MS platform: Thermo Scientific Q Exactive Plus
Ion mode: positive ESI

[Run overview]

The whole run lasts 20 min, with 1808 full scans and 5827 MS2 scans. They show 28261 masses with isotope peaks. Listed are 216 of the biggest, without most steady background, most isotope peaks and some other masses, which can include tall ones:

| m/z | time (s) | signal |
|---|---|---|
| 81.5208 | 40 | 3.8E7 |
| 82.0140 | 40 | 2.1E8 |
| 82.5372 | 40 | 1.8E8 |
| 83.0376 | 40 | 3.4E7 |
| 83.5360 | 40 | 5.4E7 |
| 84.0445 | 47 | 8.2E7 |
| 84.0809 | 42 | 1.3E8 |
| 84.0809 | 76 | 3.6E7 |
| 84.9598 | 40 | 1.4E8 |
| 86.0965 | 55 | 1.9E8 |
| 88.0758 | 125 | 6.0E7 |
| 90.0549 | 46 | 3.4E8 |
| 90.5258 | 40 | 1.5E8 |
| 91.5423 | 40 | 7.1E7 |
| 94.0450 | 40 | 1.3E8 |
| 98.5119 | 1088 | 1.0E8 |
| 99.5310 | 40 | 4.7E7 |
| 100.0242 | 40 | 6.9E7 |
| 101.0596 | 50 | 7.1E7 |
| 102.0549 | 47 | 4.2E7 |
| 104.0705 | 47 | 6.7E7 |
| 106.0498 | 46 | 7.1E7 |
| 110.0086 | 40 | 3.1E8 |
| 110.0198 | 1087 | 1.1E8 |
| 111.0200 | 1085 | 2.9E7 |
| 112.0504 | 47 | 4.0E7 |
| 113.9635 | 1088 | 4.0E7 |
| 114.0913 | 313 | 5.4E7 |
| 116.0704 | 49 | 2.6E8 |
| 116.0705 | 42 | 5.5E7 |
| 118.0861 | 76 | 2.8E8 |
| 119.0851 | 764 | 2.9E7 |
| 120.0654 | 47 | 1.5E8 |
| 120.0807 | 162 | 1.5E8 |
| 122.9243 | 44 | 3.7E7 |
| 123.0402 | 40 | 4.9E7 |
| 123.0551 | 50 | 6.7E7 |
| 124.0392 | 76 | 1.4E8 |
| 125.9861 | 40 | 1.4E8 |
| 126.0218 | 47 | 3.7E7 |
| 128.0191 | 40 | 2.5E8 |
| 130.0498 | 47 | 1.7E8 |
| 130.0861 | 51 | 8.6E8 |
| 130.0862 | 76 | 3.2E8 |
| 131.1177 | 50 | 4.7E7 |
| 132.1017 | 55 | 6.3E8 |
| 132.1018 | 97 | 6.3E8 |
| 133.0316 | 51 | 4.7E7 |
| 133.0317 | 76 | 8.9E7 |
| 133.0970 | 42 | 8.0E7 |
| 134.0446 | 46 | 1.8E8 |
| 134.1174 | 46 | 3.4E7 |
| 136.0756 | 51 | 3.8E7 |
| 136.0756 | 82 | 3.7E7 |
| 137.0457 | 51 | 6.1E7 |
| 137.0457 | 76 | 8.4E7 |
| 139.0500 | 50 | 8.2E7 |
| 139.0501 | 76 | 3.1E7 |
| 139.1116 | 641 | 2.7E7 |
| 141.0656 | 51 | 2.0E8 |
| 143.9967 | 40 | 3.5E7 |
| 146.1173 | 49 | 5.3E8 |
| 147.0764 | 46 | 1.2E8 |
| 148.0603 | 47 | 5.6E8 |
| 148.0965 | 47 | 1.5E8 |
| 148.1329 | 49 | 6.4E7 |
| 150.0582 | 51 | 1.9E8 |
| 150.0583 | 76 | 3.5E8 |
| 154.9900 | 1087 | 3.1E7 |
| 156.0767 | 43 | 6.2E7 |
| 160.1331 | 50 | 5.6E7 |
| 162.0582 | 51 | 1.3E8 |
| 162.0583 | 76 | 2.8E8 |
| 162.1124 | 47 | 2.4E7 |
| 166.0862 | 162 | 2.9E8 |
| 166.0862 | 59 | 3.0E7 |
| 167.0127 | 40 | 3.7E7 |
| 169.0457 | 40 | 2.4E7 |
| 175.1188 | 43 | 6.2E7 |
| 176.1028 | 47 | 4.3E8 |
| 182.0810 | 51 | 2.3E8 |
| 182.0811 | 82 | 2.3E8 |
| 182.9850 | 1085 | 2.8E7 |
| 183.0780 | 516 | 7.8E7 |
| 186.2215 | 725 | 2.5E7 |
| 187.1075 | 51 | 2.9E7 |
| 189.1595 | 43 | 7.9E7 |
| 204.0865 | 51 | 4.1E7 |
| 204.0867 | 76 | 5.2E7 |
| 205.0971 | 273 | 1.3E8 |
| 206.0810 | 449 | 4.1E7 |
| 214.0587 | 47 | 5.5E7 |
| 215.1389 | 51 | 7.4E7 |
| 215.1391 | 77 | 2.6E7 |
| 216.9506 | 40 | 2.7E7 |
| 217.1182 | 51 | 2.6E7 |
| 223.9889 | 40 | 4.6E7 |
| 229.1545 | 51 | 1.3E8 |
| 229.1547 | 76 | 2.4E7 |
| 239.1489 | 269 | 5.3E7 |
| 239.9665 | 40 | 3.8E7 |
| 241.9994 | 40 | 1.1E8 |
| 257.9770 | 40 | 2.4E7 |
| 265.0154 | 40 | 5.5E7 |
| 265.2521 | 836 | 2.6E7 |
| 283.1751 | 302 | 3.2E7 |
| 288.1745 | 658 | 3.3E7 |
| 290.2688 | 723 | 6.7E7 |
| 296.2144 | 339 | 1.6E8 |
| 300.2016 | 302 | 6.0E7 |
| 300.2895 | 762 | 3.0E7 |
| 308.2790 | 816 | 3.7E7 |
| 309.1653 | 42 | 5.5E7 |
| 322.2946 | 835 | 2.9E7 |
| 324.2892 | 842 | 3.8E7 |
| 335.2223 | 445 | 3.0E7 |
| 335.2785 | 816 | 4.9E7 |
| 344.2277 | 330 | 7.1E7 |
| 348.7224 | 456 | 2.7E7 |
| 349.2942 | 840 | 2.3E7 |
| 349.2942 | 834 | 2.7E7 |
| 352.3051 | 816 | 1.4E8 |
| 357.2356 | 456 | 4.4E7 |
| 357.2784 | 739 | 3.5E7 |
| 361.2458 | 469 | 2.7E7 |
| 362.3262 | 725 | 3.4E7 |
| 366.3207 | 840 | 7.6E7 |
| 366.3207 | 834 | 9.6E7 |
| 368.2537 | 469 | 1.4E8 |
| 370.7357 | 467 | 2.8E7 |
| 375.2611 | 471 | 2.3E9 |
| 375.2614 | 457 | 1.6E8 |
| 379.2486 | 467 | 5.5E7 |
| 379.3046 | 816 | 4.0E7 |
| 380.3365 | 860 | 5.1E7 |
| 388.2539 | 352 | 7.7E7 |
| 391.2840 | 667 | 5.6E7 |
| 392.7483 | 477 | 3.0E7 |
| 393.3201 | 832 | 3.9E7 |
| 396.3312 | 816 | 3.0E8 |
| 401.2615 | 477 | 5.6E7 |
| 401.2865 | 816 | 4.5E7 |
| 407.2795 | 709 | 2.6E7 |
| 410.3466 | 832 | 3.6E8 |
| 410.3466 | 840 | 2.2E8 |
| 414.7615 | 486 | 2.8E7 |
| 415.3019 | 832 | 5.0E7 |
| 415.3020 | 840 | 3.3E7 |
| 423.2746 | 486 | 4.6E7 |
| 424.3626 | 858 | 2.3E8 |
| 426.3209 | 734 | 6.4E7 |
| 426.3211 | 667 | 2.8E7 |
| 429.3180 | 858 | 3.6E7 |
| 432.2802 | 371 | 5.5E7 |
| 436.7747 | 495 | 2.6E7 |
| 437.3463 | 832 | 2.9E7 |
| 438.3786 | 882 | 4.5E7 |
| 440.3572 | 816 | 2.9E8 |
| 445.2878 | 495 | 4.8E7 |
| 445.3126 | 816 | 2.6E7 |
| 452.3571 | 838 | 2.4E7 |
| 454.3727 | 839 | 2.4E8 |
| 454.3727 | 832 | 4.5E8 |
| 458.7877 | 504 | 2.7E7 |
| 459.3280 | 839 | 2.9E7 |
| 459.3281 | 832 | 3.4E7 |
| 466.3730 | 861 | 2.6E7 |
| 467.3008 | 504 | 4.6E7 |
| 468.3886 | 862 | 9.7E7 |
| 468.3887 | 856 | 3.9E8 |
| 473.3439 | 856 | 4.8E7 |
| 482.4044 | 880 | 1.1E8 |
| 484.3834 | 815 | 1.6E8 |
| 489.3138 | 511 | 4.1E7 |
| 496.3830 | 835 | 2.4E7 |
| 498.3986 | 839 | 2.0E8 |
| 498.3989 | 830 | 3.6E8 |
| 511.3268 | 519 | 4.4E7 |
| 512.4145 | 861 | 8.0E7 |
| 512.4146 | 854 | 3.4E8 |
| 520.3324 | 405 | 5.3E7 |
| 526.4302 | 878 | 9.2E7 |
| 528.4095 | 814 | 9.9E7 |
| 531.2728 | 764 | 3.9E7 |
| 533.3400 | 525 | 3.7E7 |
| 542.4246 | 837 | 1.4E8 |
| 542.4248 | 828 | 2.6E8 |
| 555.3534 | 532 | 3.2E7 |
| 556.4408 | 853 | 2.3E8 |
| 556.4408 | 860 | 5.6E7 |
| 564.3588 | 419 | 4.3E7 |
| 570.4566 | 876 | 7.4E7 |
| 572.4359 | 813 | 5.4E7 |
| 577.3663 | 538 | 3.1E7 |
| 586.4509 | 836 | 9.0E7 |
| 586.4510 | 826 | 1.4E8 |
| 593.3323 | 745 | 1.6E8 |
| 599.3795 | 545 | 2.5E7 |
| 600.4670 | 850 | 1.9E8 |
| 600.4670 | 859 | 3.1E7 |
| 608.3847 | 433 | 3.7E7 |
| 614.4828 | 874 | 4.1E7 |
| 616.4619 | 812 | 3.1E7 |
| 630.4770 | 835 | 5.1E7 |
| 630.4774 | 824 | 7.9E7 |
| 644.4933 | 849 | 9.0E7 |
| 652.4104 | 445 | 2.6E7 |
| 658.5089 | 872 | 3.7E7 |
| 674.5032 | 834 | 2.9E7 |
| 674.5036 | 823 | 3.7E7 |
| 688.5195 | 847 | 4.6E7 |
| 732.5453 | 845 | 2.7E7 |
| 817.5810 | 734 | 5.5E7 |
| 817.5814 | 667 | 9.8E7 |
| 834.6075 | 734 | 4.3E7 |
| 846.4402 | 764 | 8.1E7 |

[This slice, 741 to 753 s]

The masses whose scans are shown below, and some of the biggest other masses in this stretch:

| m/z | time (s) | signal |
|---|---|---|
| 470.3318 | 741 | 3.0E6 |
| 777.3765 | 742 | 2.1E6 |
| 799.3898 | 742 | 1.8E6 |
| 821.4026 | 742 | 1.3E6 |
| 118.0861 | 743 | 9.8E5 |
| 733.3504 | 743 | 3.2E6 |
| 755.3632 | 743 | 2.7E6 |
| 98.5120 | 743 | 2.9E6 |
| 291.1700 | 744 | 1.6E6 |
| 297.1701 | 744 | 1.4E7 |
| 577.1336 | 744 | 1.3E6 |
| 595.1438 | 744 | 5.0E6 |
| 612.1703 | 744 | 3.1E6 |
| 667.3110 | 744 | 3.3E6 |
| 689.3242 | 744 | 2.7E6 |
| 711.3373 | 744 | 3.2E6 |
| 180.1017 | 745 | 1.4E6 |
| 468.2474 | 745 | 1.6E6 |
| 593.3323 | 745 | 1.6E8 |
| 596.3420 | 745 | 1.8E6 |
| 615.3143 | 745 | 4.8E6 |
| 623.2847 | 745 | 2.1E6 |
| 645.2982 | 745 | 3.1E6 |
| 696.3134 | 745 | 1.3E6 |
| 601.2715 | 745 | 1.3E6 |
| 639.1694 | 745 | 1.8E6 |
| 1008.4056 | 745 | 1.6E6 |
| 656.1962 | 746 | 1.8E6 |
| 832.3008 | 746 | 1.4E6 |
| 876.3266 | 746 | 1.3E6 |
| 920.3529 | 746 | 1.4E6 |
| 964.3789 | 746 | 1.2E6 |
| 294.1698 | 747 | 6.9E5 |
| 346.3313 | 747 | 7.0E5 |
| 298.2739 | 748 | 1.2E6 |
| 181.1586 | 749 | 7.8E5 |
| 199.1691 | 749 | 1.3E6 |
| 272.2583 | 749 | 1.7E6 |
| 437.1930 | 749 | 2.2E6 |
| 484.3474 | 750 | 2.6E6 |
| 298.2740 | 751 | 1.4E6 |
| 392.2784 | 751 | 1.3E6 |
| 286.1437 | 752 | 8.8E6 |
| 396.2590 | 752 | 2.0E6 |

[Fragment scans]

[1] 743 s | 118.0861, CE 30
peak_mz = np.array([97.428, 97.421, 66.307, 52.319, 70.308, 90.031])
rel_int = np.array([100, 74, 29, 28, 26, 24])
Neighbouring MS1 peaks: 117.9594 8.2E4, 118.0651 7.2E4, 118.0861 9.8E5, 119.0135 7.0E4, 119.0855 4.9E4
Tentative composition C5H12NO2+. A better scan would help confirm this. Much of the strong signal is not assigned to this ion.

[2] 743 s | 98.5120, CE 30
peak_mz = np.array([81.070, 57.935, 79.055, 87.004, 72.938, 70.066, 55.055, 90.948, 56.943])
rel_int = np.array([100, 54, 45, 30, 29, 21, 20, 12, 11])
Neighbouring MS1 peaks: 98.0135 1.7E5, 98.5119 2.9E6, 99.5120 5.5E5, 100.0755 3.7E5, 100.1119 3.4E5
Not annotated.

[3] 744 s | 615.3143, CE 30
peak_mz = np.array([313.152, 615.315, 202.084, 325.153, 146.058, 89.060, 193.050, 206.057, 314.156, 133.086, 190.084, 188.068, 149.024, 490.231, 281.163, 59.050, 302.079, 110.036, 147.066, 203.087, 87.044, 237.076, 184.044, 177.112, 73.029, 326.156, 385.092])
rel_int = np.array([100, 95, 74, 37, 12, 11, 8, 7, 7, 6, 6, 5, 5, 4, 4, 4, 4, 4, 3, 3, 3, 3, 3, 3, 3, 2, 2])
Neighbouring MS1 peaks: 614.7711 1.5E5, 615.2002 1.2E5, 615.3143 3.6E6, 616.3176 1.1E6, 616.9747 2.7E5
Likely Urobilinogen, CCC1=C(C)C(Cc2[nH]c(Cc3[nH]c(CC4NC(=O)C(C)=C4CC)c(C)c3CCC(=O)O)c(CCC(=O)O)c2C)NC1=O (C33H44N4O6, [M+Na]+). (p = 0.72). Class: Tetrapyrroles and derivatives.
Ranked candidates for C33H44N4O6 [M+Na]+:
Urobilinogen, CCC1=C(C)C(Cc2[nH]c(Cc3[nH]c(CC4NC(=O)C(C)=C4CC)c(C)c3CCC(=O)O)c(CCC(=O)O)c2C)NC1=O, p=0.72
CCC1=C(C)C(Cc2[nH]c(Cc3[nH]c(CC4NC(=O)C(CC)=C4C)c(C)c3CCC(=O)O)c(CCC(=O)O)c2C)NC1=O, p=0.08
something else, p=0.20
Peaks:
m/z 59.050 C3H7O+
m/z 146.058 C7H9NNaO+
m/z 149.024 C8H5O3+
m/z 188.068 C9H11NNaO2+
m/z 190.084 C9H13NNaO2+
m/z 193.050 C10H9O4+
m/z 202.084 C10H13NNaO2+
m/z 206.057 C12H9NNaO+
m/z 281.163 C16H22N2NaO+
m/z 313.152 C16H22N2NaO3+
m/z 325.153 C17H22N2NaO3+
m/z 490.231 C26H33N3NaO5+ (loss of C7H11NO)
m/z 615.315 C33H44N4NaO6+ precursor

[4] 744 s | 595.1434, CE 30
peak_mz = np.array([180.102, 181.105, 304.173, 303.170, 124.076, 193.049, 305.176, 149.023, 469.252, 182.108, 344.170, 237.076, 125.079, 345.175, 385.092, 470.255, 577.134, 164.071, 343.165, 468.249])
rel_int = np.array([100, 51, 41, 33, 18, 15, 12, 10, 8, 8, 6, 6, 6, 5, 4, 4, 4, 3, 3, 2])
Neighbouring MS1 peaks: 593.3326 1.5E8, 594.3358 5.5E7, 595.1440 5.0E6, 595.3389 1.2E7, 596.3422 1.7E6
Ion formula C30H27O13+; adduct and structure open. A better scan would help confirm this. Much of the strong signal is not assigned to this ion. The spectrum may be mixed.

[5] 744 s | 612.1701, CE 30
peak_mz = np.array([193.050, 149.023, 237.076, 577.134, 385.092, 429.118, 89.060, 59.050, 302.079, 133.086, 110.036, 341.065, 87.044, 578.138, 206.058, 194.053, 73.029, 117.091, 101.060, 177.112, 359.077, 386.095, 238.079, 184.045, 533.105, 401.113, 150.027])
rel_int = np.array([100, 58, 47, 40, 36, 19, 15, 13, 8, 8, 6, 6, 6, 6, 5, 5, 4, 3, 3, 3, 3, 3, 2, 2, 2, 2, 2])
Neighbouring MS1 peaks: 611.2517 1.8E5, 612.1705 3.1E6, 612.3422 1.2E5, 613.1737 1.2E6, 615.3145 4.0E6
[M+NH4]+ of C30H26O13; a weak lead is O=C(O)c1ccc(C(=O)OCCOC(=O)c2ccc(C(=O)OCCOC(=O)c3ccc(C(=O)OCCO)cc3)cc2)cc1 or something close to it. (p = 0.51). Class: Carboxylic acids and derivatives.
Ranked candidates for C30H26O13 [M+NH4]+:
O=C(O)c1ccc(C(=O)OCCOC(=O)c2ccc(C(=O)OCCOC(=O)c3ccc(C(=O)OCCO)cc3)cc2)cc1, p=0.26
something else, p=0.74
Peaks:
m/z 59.050 C3H7O+
m/z 73.029 C3H5O2+
m/z 87.044 C4H7O2+
m/z 89.060 C4H9O2+
m/z 149.023 C8H5O3+
m/z 193.050 C10H9O4+
m/z 237.076 C12H13O5+
m/z 341.065 C18H13O7+
m/z 385.092 C20H17O8+
m/z 429.118 C22H21O9+ (loss of C8H9NO4)
m/z 577.134 C30H25O12+ (loss of H2O + NH3)

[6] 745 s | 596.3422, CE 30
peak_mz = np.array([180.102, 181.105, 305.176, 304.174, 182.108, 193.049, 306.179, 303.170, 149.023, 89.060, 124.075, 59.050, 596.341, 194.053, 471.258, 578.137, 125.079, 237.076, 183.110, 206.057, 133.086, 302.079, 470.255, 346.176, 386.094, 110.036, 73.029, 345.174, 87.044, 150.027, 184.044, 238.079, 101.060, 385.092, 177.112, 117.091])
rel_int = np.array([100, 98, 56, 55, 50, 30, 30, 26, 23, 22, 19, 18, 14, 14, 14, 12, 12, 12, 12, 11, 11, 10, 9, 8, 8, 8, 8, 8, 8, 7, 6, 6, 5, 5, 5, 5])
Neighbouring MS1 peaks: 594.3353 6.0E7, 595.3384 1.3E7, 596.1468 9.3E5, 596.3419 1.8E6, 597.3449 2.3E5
Fragments with one fitting formula: 124.075 C7H10NO+, 89.060 C4H9O2+, 87.044 C4H7O2+, 73.029 C3H5O2+, 59.050 C3H7O+. Commonly read as 89.060 (polyethylene glycol unit), though other structures fit.

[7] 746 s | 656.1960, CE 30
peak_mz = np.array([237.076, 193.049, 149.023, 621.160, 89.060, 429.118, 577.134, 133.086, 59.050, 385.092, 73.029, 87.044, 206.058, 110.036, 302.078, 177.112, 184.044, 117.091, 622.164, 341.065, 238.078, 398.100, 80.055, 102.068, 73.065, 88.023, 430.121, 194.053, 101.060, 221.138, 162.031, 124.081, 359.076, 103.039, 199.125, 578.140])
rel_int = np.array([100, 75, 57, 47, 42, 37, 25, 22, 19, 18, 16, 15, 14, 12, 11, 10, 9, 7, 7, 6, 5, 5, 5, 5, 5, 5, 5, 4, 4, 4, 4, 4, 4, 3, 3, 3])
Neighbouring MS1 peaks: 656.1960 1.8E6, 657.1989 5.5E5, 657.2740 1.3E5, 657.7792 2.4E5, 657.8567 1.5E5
[M+NH4]+ of C32H30O14; a weak lead is O=C(OCCO)c1ccc(C(=O)OCCOC(=O)c2ccc(C(=O)OCCOC(=O)c3ccc(C(=O)OCCO)cc3)cc2)cc1 or something close to it. (p = 0.52).
Ranked candidates for C32H30O14 [M+NH4]+:
O=C(OCCO)c1ccc(C(=O)OCCOC(=O)c2ccc(C(=O)OCCOC(=O)c3ccc(C(=O)OCCO)cc3)cc2)cc1, p=0.41
O=C(OCCO)c1cccc(C(=O)OCCOC(=O)c2ccc(C(=O)OCCOC(=O)c3cccc(C(=O)OCCO)c3)cc2)c1, p=0.07
something else, p=0.52
Peaks:
m/z 59.050 C3H7O+
m/z 73.029 C3H5O2+
m/z 73.065 C4H9O+
m/z 87.044 C4H7O2+
m/z 89.060 C4H9O2+
m/z 101.060 C5H9O2+
m/z 110.036 C6H6O2+•
m/z 117.091 C6H13O2+
m/z 149.023 C8H5O3+
m/z 177.112 C8H17O4+
m/z 184.044 C4H10NO7+
m/z 193.049 C10H9O4+
m/z 206.058 C11H10O4+•
m/z 237.076 C12H13O5+
m/z 302.078 C16H14O6+•
m/z 341.065 C18H13O7+
m/z 385.092 C20H17O8+
m/z 429.118 C22H21O9+
m/z 577.134 C30H25O12+
m/z 621.160 C32H29O13+ (loss of H2O + NH3)

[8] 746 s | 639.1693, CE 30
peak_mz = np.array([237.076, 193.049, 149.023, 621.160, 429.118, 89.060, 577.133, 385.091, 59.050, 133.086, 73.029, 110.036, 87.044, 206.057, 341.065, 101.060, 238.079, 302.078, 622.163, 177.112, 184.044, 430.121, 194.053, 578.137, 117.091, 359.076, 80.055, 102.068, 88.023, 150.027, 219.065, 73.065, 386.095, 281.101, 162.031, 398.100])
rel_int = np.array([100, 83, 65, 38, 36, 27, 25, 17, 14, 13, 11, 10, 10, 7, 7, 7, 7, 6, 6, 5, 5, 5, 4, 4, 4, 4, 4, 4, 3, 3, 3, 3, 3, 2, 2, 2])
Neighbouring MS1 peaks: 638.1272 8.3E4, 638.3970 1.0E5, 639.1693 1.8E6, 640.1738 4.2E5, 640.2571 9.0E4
Appears at about the same time as scan 7, and the two masses fit one molecule, C32H30O14, as [M+NH4]+ there and [M+H]+ here. [M+H]+ of C32H30O14; a weak lead is O=C(OCCO)c1ccc(C(=O)OCCOC(=O)c2ccc(C(=O)OCCOC(=O)c3ccc(C(=O)OCCO)cc3)cc2)cc1 or something close to it. (p = 0.52).
Ranked candidates for C32H30O14 [M+H]+:
O=C(OCCO)c1ccc(C(=O)OCCOC(=O)c2ccc(C(=O)OCCOC(=O)c3ccc(C(=O)OCCO)cc3)cc2)cc1, p=0.41
O=C(OCCO)c1cccc(C(=O)OCCOC(=O)c2ccc(C(=O)OCCOC(=O)c3cccc(C(=O)OCCO)c3)cc2)c1, p=0.04
something else, p=0.55
Peaks:
m/z 59.050 C3H7O+
m/z 73.029 C3H5O2+
m/z 87.044 C4H7O2+
m/z 89.060 C4H9O2+
m/z 101.060 C5H9O2+
m/z 149.023 C8H5O3+
m/z 177.112 C8H17O4+
m/z 193.049 C10H9O4+
m/z 237.076 C12H13O5+
m/z 341.065 C18H13O7+
m/z 385.091 C20H17O8+
m/z 429.118 C22H21O9+
m/z 577.133 C30H25O12+ (loss of C2H6O2)
m/z 621.160 C32H29O13+ (loss of H2O)

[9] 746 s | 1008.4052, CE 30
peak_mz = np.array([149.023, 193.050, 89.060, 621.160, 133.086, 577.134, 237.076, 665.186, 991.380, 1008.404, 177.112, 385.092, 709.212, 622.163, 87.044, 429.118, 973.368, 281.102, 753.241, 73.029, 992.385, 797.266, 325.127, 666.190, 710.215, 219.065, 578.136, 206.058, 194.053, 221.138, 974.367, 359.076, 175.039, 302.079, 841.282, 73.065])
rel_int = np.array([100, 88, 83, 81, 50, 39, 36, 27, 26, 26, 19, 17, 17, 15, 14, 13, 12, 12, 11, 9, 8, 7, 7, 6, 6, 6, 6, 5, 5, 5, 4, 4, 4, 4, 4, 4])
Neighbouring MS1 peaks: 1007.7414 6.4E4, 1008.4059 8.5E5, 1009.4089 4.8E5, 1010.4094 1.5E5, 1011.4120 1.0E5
Tentative composition C48H66NO22+. (p = 0.74).
Peaks:
m/z 73.029 C3H5O2+
m/z 87.044 C4H7O2+
m/z 89.060 C4H9O2+
m/z 149.023 C8H5O3+
m/z 177.112 C8H17O4+
m/z 193.050 C10H9O4+
m/z 219.065 C12H11O4+
m/z 221.138 C10H21O5+
m/z 237.076 C12H13O5+
m/z 281.102 C14H17O6+
m/z 325.127 C16H21O7+
m/z 385.092 C20H17O8+
m/z 429.118 C22H21O9+
m/z 973.368 C48H61O21+ (loss of H2O + NH3)
m/z 974.367 C47H60NO21+
m/z 991.380 C48H63O22+ (loss of NH3)
m/z 1008.404 C48H66NO22+ precursor

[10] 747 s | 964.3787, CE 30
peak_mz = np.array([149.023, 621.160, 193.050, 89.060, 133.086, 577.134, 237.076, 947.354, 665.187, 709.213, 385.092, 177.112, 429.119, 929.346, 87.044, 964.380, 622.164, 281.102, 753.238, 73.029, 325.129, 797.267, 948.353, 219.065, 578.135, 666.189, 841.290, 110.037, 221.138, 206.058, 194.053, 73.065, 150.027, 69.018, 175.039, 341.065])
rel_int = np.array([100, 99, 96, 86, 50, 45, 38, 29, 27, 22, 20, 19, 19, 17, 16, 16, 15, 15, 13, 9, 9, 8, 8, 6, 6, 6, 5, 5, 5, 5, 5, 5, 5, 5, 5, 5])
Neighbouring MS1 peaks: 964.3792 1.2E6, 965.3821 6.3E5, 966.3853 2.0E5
Likely formula C46H58O21 ([M+NH4]+, ion C46H62NO21+). (p = 0.74).
Ranked candidates for C46H58O21 [M+NH4]+:
O=C(OCCOCCOCCO)c1ccc(C(=O)OCCOCCOC(=O)c2ccc(C(=O)OCCOCCOC(=O)c3ccc(C(=O)OCCOCCOCCOCCO)cc3)cc2)cc1 (in silico), p=0.06
O=C(OCCOCCO)c1ccc(C(=O)OCCOCCOC(=O)c2ccc(C(=O)OCCOCCOC(=O)c3ccc(C(=O)OCCOCCOCCOCCOCCO)cc3)cc2)cc1 (in silico), p=0.06
something else, p=0.88
Peaks:
m/z 73.029 C3H5O2+
m/z 73.065 C4H9O+
m/z 87.044 C4H7O2+
m/z 89.060 C4H9O2+
m/z 149.023 C8H5O3+
m/z 175.039 C10H7O3+
m/z 177.112 C8H17O4+
m/z 193.050 C10H9O4+
m/z 219.065 C12H11O4+
m/z 221.138 C10H21O5+
m/z 237.076 C12H13O5+
m/z 281.102 C14H17O6+
m/z 325.129 C16H21O7+
m/z 341.065 C18H13O7+
m/z 385.092 C20H17O8+
m/z 429.119 C22H21O9+
m/z 929.346 C46H57O20+ (loss of H2O + NH3)
m/z 947.354 C46H59O21+ (loss of NH3)
m/z 948.353 C45H58NO21+ (loss of CH4)
m/z 964.380 C46H62NO21+ precursor

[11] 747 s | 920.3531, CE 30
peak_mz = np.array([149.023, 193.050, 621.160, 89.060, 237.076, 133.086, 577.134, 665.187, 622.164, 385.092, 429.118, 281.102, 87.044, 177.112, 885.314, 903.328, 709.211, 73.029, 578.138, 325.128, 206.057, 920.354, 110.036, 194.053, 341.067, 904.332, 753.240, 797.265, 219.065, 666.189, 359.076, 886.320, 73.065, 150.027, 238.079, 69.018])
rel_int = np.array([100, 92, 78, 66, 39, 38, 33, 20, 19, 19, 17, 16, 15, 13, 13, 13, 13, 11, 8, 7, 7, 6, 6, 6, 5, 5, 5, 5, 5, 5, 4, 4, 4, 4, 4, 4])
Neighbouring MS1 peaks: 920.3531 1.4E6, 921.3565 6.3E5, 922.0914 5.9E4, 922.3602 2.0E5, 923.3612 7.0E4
Tentative composition C44H58NO20+. (p = 0.68).
Peaks:
m/z 73.029 C3H5O2+
m/z 73.065 C4H9O+
m/z 87.044 C4H7O2+
m/z 89.060 C4H9O2+
m/z 149.023 C8H5O3+
m/z 177.112 C8H17O4+
m/z 193.050 C10H9O4+
m/z 219.065 C12H11O4+
m/z 237.076 C12H13O5+
m/z 281.102 C14H17O6+
m/z 325.128 C16H21O7+
m/z 341.067 C18H13O7+
m/z 359.076 C18H15O8+
m/z 385.092 C20H17O8+
m/z 429.118 C22H21O9+
m/z 885.314 C44H53O19+ (loss of H2O + NH3)
m/z 903.328 C44H55O20+ (loss of NH3)
m/z 920.354 C44H58NO20+ precursor

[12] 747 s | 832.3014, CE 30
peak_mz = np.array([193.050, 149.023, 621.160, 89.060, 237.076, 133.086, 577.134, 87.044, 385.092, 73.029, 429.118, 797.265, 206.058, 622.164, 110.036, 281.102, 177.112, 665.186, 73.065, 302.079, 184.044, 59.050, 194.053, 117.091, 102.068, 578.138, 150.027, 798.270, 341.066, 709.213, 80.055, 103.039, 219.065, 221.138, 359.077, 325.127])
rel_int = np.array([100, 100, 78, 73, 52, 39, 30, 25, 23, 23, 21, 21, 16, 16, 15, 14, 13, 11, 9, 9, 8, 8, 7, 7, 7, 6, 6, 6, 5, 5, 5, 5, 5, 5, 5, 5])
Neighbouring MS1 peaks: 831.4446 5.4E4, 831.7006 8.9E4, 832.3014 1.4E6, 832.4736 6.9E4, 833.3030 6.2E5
Tentative composition C40H50NO18+. (p = 0.68).
Ranked candidates for C40H46O18 [M+NH4]+:
O=C(OCCOCCO)c1ccc(C(=O)OCCOCCOC(=O)c2ccc(C(=O)OCCOCCOC(=O)c3ccc(C(=O)OCCOCCO)cc3)cc2)cc1, p=0.14
O=C(OCCOCCOCCO)c1ccc(C(=O)OCCOC(=O)c2ccc(C(=O)OCCOC(=O)c3ccc(C(=O)OCCOCCOCCO)cc3)cc2)cc1 (in silico), p=0.03
something else, p=0.83
Peaks:
m/z 59.050 C3H7O+
m/z 73.029 C3H5O2+
m/z 73.065 C4H9O+
m/z 87.044 C4H7O2+
m/z 89.060 C4H9O2+
m/z 103.039 C4H7O3+
m/z 110.036 C6H6O2+•
m/z 117.091 C6H13O2+
m/z 149.023 C8H5O3+
m/z 177.112 C8H17O4+
m/z 193.050 C10H9O4+
m/z 206.058 C11H10O4+•
m/z 219.065 C12H11O4+
m/z 221.138 C10H21O5+
m/z 237.076 C12H13O5+
m/z 281.102 C14H17O6+
m/z 325.127 C16H21O7+
m/z 341.066 C18H13O7+
m/z 359.077 C18H15O8+
m/z 385.092 C20H17O8+
m/z 429.118 C22H21O9+
m/z 797.265 C40H45O17+ (loss of H2O + NH3)

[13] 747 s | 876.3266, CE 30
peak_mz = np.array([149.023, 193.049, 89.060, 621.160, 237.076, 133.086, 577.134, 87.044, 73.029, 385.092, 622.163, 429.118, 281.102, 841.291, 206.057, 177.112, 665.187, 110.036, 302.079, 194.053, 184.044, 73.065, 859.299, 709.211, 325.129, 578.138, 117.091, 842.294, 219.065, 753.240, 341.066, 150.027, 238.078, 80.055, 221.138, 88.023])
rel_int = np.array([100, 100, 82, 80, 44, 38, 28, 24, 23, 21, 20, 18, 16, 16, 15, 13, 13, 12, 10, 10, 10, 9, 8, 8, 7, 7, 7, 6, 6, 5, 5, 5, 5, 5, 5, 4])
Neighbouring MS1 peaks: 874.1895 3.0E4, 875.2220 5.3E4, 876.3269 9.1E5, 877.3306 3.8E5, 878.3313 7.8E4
Likely formula C42H50O19 ([M+NH4]+, ion C42H54NO19+). (p = 0.79).
Ranked candidates for C42H50O19 [M+NH4]+:
O=C(OCCOCCO)c1ccc(C(=O)OCCOCCOC(=O)c2ccc(C(=O)OCCOCCOC(=O)c3ccc(C(=O)OCCOCCOCCO)cc3)cc2)cc1 (in silico), p=0.17
something else, p=0.83
Peaks:
m/z 73.029 C3H5O2+
m/z 73.065 C4H9O+
m/z 87.044 C4H7O2+
m/z 89.060 C4H9O2+
m/z 110.036 C6H6O2+•
m/z 117.091 C6H13O2+
m/z 149.023 C8H5O3+
m/z 177.112 C8H17O4+
m/z 193.049 C10H9O4+
m/z 206.057 C11H10O4+•
m/z 219.065 C12H11O4+
m/z 221.138 C10H21O5+
m/z 237.076 C12H13O5+
m/z 281.102 C14H17O6+
m/z 302.079 C16H14O6+•
m/z 325.129 C16H21O7+
m/z 341.066 C18H13O7+
m/z 385.092 C20H17O8+
m/z 429.118 C22H21O9+
m/z 841.291 C42H49O18+ (loss of H2O + NH3)
m/z 859.299 C42H51O19+ (loss of NH3)

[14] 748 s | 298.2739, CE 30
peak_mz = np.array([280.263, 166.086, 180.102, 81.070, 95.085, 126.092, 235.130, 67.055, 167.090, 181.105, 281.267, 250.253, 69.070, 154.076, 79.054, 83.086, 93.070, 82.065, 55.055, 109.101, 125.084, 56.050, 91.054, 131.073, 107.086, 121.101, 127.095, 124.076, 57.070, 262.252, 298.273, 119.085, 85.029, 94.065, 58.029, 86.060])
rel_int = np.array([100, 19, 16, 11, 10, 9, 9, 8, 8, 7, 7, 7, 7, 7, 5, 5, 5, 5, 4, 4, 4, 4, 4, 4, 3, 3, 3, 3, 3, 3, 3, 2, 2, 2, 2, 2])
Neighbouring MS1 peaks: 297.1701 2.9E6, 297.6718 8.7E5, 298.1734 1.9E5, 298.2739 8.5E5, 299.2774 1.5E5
Ion formula C18H36NO2+; adduct and structure open. (p = 0.96).
Ranked candidates for C18H35NO2 [M+H]+:
Cassine, CC(=O)CCCCCCCCCCC1CCC(O)C(C)N1, p=0.14
Lepadin D, CCCC(O)CCCCC1CCCC2NC(C)C(O)CC12, p=0.05
CC(=O)C(C)CCCCCCCCC1CCC(O)C(C)N1, p=0.04
something else, p=0.77
Peaks:
m/z 55.055 C4H7+
m/z 67.055 C5H7+
m/z 69.070 C5H9+
m/z 79.054 C6H7+
m/z 81.070 C6H9+
m/z 82.065 C5H8N+
m/z 83.086 C6H11+
m/z 93.070 C7H9+
m/z 95.085 C7H11+
m/z 109.101 C8H13+ (loss of C10H23NO2)
m/z 126.092 C7H12NO+ (loss of C11H24O)
m/z 250.253 C17H32N+ (loss of CH4O2)
m/z 280.263 C18H34NO+ (loss of H2O)
m/z 298.273 C18H36NO2+ precursor

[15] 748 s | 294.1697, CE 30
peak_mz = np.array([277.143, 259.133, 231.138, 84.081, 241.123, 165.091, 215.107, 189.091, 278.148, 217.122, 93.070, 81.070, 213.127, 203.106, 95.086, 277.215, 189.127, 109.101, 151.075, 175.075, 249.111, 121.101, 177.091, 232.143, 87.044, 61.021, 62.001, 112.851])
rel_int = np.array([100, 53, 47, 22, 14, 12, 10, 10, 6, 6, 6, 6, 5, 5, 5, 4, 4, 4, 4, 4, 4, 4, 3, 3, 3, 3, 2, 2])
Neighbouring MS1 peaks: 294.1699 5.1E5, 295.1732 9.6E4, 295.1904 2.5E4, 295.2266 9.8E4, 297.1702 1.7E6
Ion formula C16H24NO4+; adduct and structure open. (p = 1.00).
Peaks:
m/z 81.070 C6H9+
m/z 93.070 C7H9+
m/z 95.086 C7H11+ (loss of C9H13NO4)
m/z 165.091 C10H13O2+ (loss of C6H11NO2)
m/z 189.091 C12H13O2+ (loss of C4H11NO2)
m/z 203.106 C13H15O2+ (loss of C3H9NO2)
m/z 213.127 C15H17O+
m/z 215.107 C14H15O2+
m/z 217.122 C14H17O2+ (loss of C2H7NO2)
m/z 231.138 C15H19O2+ (loss of CH5NO2)
m/z 241.123 C16H17O2+ (loss of 2 H2O + NH3)
m/z 259.133 C16H19O3+ (loss of H2O + NH3)
m/z 277.143 C16H21O4+ (loss of NH3)

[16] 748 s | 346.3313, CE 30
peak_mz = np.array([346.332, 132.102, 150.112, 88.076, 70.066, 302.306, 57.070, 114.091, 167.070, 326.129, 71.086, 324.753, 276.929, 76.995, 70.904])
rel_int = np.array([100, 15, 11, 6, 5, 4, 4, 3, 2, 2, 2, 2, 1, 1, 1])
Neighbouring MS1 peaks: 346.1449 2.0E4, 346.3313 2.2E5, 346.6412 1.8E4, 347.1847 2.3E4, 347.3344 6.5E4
Ion formula C20H44NO3+; adduct and structure open. (p = 1.00). Class: Organonitrogen compounds.
Peaks:
m/z 57.070 C4H9+
m/z 70.066 C4H8N+
m/z 71.086 C5H11+
m/z 88.076 C4H10NO+
m/z 114.091 C6H12NO+
m/z 132.102 C6H14NO2+
m/z 150.112 C6H16NO3+ (loss of C14H28)
m/z 302.306 C18H40NO2+ (loss of C2H4O)
m/z 346.332 C20H44NO3+ precursor

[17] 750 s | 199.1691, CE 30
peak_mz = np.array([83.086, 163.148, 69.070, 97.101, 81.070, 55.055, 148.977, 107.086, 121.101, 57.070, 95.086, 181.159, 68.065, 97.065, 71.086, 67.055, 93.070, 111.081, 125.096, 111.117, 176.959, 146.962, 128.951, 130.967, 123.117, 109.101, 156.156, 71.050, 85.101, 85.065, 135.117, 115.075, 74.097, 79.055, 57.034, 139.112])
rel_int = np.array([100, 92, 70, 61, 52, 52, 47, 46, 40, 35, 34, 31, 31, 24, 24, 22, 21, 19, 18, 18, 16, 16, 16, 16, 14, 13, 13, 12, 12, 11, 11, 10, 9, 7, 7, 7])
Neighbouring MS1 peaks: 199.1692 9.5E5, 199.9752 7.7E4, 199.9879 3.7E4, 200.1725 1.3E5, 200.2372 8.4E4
Ion formula C12H23O2+; adduct and structure open. (p = 1.00).
Peaks:
m/z 55.055 C4H7+ (loss of C8H16O2)
m/z 57.034 C3H5O+ (loss of C9H18O)
m/z 57.070 C4H9+ (loss of C8H14O2)
m/z 67.055 C5H7+ (loss of C7H16O2)
m/z 69.070 C5H9+ (loss of C7H14O2)
m/z 71.050 C4H7O+ (loss of C8H16O)
m/z 71.086 C5H11+ (loss of C7H12O2)
m/z 79.055 C6H7+
m/z 81.070 C6H9+ (loss of C6H14O2)
m/z 83.086 C6H11+ (loss of C6H12O2)
m/z 85.065 C5H9O+ (loss of C7H14O)
m/z 85.101 C6H13+ (loss of C6H10O2)
m/z 93.070 C7H9+
m/z 95.086 C7H11+ (loss of C5H12O2)
m/z 97.065 C6H9O+ (loss of C6H14O)
m/z 97.101 C7H13+ (loss of C5H10O2)
m/z 107.086 C8H11+
m/z 109.101 C8H13+ (loss of C4H10O2)
m/z 111.081 C7H11O+ (loss of C5H12O)
m/z 111.117 C8H15+ (loss of C4H8O2)
m/z 115.075 C6H11O2+ (loss of C6H12)
m/z 121.101 C9H13+
m/z 123.117 C9H15+ (loss of C3H8O2)
m/z 125.096 C8H13O+ (loss of C4H10O)
m/z 135.117 C10H15+
m/z 139.112 C9H15O+ (loss of C3H8O)
m/z 163.148 C12H19+ (loss of 2 H2O)
m/z 181.159 C12H21O+ (loss of H2O)

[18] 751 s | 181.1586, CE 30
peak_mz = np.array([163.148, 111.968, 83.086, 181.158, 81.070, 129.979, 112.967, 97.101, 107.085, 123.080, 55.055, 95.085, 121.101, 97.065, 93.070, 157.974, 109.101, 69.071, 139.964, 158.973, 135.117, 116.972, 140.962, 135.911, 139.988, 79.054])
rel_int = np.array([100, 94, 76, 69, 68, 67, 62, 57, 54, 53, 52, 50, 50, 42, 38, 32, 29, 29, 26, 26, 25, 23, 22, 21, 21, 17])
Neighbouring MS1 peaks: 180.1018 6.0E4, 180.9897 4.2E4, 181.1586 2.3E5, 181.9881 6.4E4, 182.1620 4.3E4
Comes out with scan 17, which has this ion among its fragments, so it may be a piece broken off in the ion source. Without that clue: Ion formula C12H21O+; adduct and structure open. (p = 1.00).
Peaks:
m/z 55.055 C4H7+ (loss of C8H14O)
m/z 69.071 C5H9+ (loss of C7H12O)
m/z 79.054 C6H7+ (loss of C6H14O)
m/z 81.070 C6H9+ (loss of C6H12O)
m/z 83.086 C6H11+ (loss of C6H10O)
m/z 93.070 C7H9+ (loss of C5H12O)
m/z 95.085 C7H11+ (loss of C5H10O)
m/z 97.065 C6H9O+ (loss of C6H12)
m/z 97.101 C7H13+ (loss of C5H8O)
m/z 107.085 C8H11+ (loss of C4H10O)
m/z 109.101 C8H13+ (loss of C4H8O)
m/z 121.101 C9H13+ (loss of C3H8O)
m/z 123.080 C8H11O+ (loss of C4H10)
m/z 135.117 C10H15+ (loss of C2H6O)
m/z 163.148 C12H19+ (loss of H2O)
m/z 181.158 C12H21O+ precursor

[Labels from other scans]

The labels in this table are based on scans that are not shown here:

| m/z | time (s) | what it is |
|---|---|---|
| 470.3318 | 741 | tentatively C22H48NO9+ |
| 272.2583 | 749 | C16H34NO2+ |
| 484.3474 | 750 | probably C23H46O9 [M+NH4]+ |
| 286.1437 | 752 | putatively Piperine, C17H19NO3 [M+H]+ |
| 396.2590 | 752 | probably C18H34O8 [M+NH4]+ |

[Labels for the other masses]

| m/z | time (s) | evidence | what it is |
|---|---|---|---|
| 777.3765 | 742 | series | likely a PEG-type polymer or detergent, one of a series 44.026 Da apart in neutral mass |
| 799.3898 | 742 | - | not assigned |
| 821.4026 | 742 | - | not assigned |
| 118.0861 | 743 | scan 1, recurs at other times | tentatively C5H12NO2+ (the spectrum may be mixed) (perhaps background, or a peak's tail) |
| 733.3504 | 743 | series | likely a PEG-type polymer or detergent, one of a series 44.026 Da apart in neutral mass |
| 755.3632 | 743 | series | likely a PEG-type polymer or detergent, one of a series 44.026 Da apart in neutral mass |
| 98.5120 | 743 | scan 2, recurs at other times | not assigned (perhaps background, or a peak's tail) |
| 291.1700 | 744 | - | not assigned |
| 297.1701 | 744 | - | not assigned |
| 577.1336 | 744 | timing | probably [M+H-H2O]+ of the molecule that gives 612.1703 (C30H26O13), usually a lab contaminant |
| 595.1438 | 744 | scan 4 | probably C30H27O13+ (the spectrum may be mixed) |
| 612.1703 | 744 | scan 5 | tentatively O=C(O)c1ccc(C(=O)OCCOC(=O)c2ccc(C(=O)OCCOC(=O)c3ccc(C(=O)OCCO)cc3)cc2)cc1 or an isomer, C30H26O13 [M+NH4]+, usually a lab contaminant |
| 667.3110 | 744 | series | likely a PEG-type polymer or detergent, one of a series 44.026 Da apart in neutral mass |
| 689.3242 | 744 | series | likely a PEG-type polymer or detergent, one of a series 44.026 Da apart in neutral mass |
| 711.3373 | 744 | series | likely a PEG-type polymer or detergent, one of a series 44.026 Da apart in neutral mass |
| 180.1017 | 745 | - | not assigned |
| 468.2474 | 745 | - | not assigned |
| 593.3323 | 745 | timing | probably [M+H]+ of the molecule that gives 615.3143 (likely Urobilinogen) |
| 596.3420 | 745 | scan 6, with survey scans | probably an isotope peak of 593.3323 |
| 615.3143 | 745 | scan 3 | likely Urobilinogen, C33H44N4O6 [M+Na]+ |
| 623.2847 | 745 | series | likely a PEG-type polymer or detergent, one of a series 44.026 Da apart in neutral mass |
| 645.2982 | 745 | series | likely a PEG-type polymer or detergent, one of a series 44.026 Da apart in neutral mass |
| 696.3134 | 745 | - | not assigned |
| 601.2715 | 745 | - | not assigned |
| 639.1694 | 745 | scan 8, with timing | probably [M+H]+ of the molecule that gives 656.1962 (C32H30O14), usually a lab contaminant |
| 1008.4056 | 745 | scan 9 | tentatively C48H66NO22+ |
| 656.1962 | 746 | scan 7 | tentatively O=C(OCCO)c1ccc(C(=O)OCCOC(=O)c2ccc(C(=O)OCCOC(=O)c3ccc(C(=O)OCCO)cc3)cc2)cc1 or an isomer, C32H30O14 [M+NH4]+, usually a lab contaminant |
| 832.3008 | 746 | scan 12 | tentatively C40H50NO18+ |
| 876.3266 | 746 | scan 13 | probably C42H50O19 [M+NH4]+ |
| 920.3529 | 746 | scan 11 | tentatively C44H58NO20+ |
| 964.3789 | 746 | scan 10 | probably C46H58O21 [M+NH4]+ |
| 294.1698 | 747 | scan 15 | C16H24NO4+ |
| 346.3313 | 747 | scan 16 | C20H44NO3+ |
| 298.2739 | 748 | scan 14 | C18H36NO2+ |
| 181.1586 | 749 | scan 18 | C12H21O+ |
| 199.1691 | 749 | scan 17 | C12H23O2+ |
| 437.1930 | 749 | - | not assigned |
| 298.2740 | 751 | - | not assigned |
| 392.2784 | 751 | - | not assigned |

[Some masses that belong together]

- At 744 s, 2 masses probably come from one molecule, tentatively O=C(O)c1ccc(C(=O)OCCOC(=O)c2ccc(C(=O)OCCOC(=O)c3ccc(C(=O)OCCO)cc3)cc2)cc1 or an isomer (C30H26O13), usually a lab contaminant: 612.1703 [M+NH4]+ and 577.1336 [M+H-H2O]+.
- At 745 s, 2 masses probably come from one molecule, likely Urobilinogen (C33H44N4O6): 615.3143 [M+Na]+ and 593.3323 [M+H]+.
- At 746 s, 2 masses probably come from one molecule, tentatively O=C(OCCO)c1ccc(C(=O)OCCOC(=O)c2ccc(C(=O)OCCOC(=O)c3ccc(C(=O)OCCO)cc3)cc2)cc1 or an isomer (C32H30O14), usually a lab contaminant: 656.1962 [M+NH4]+ and 639.1694 [M+H]+.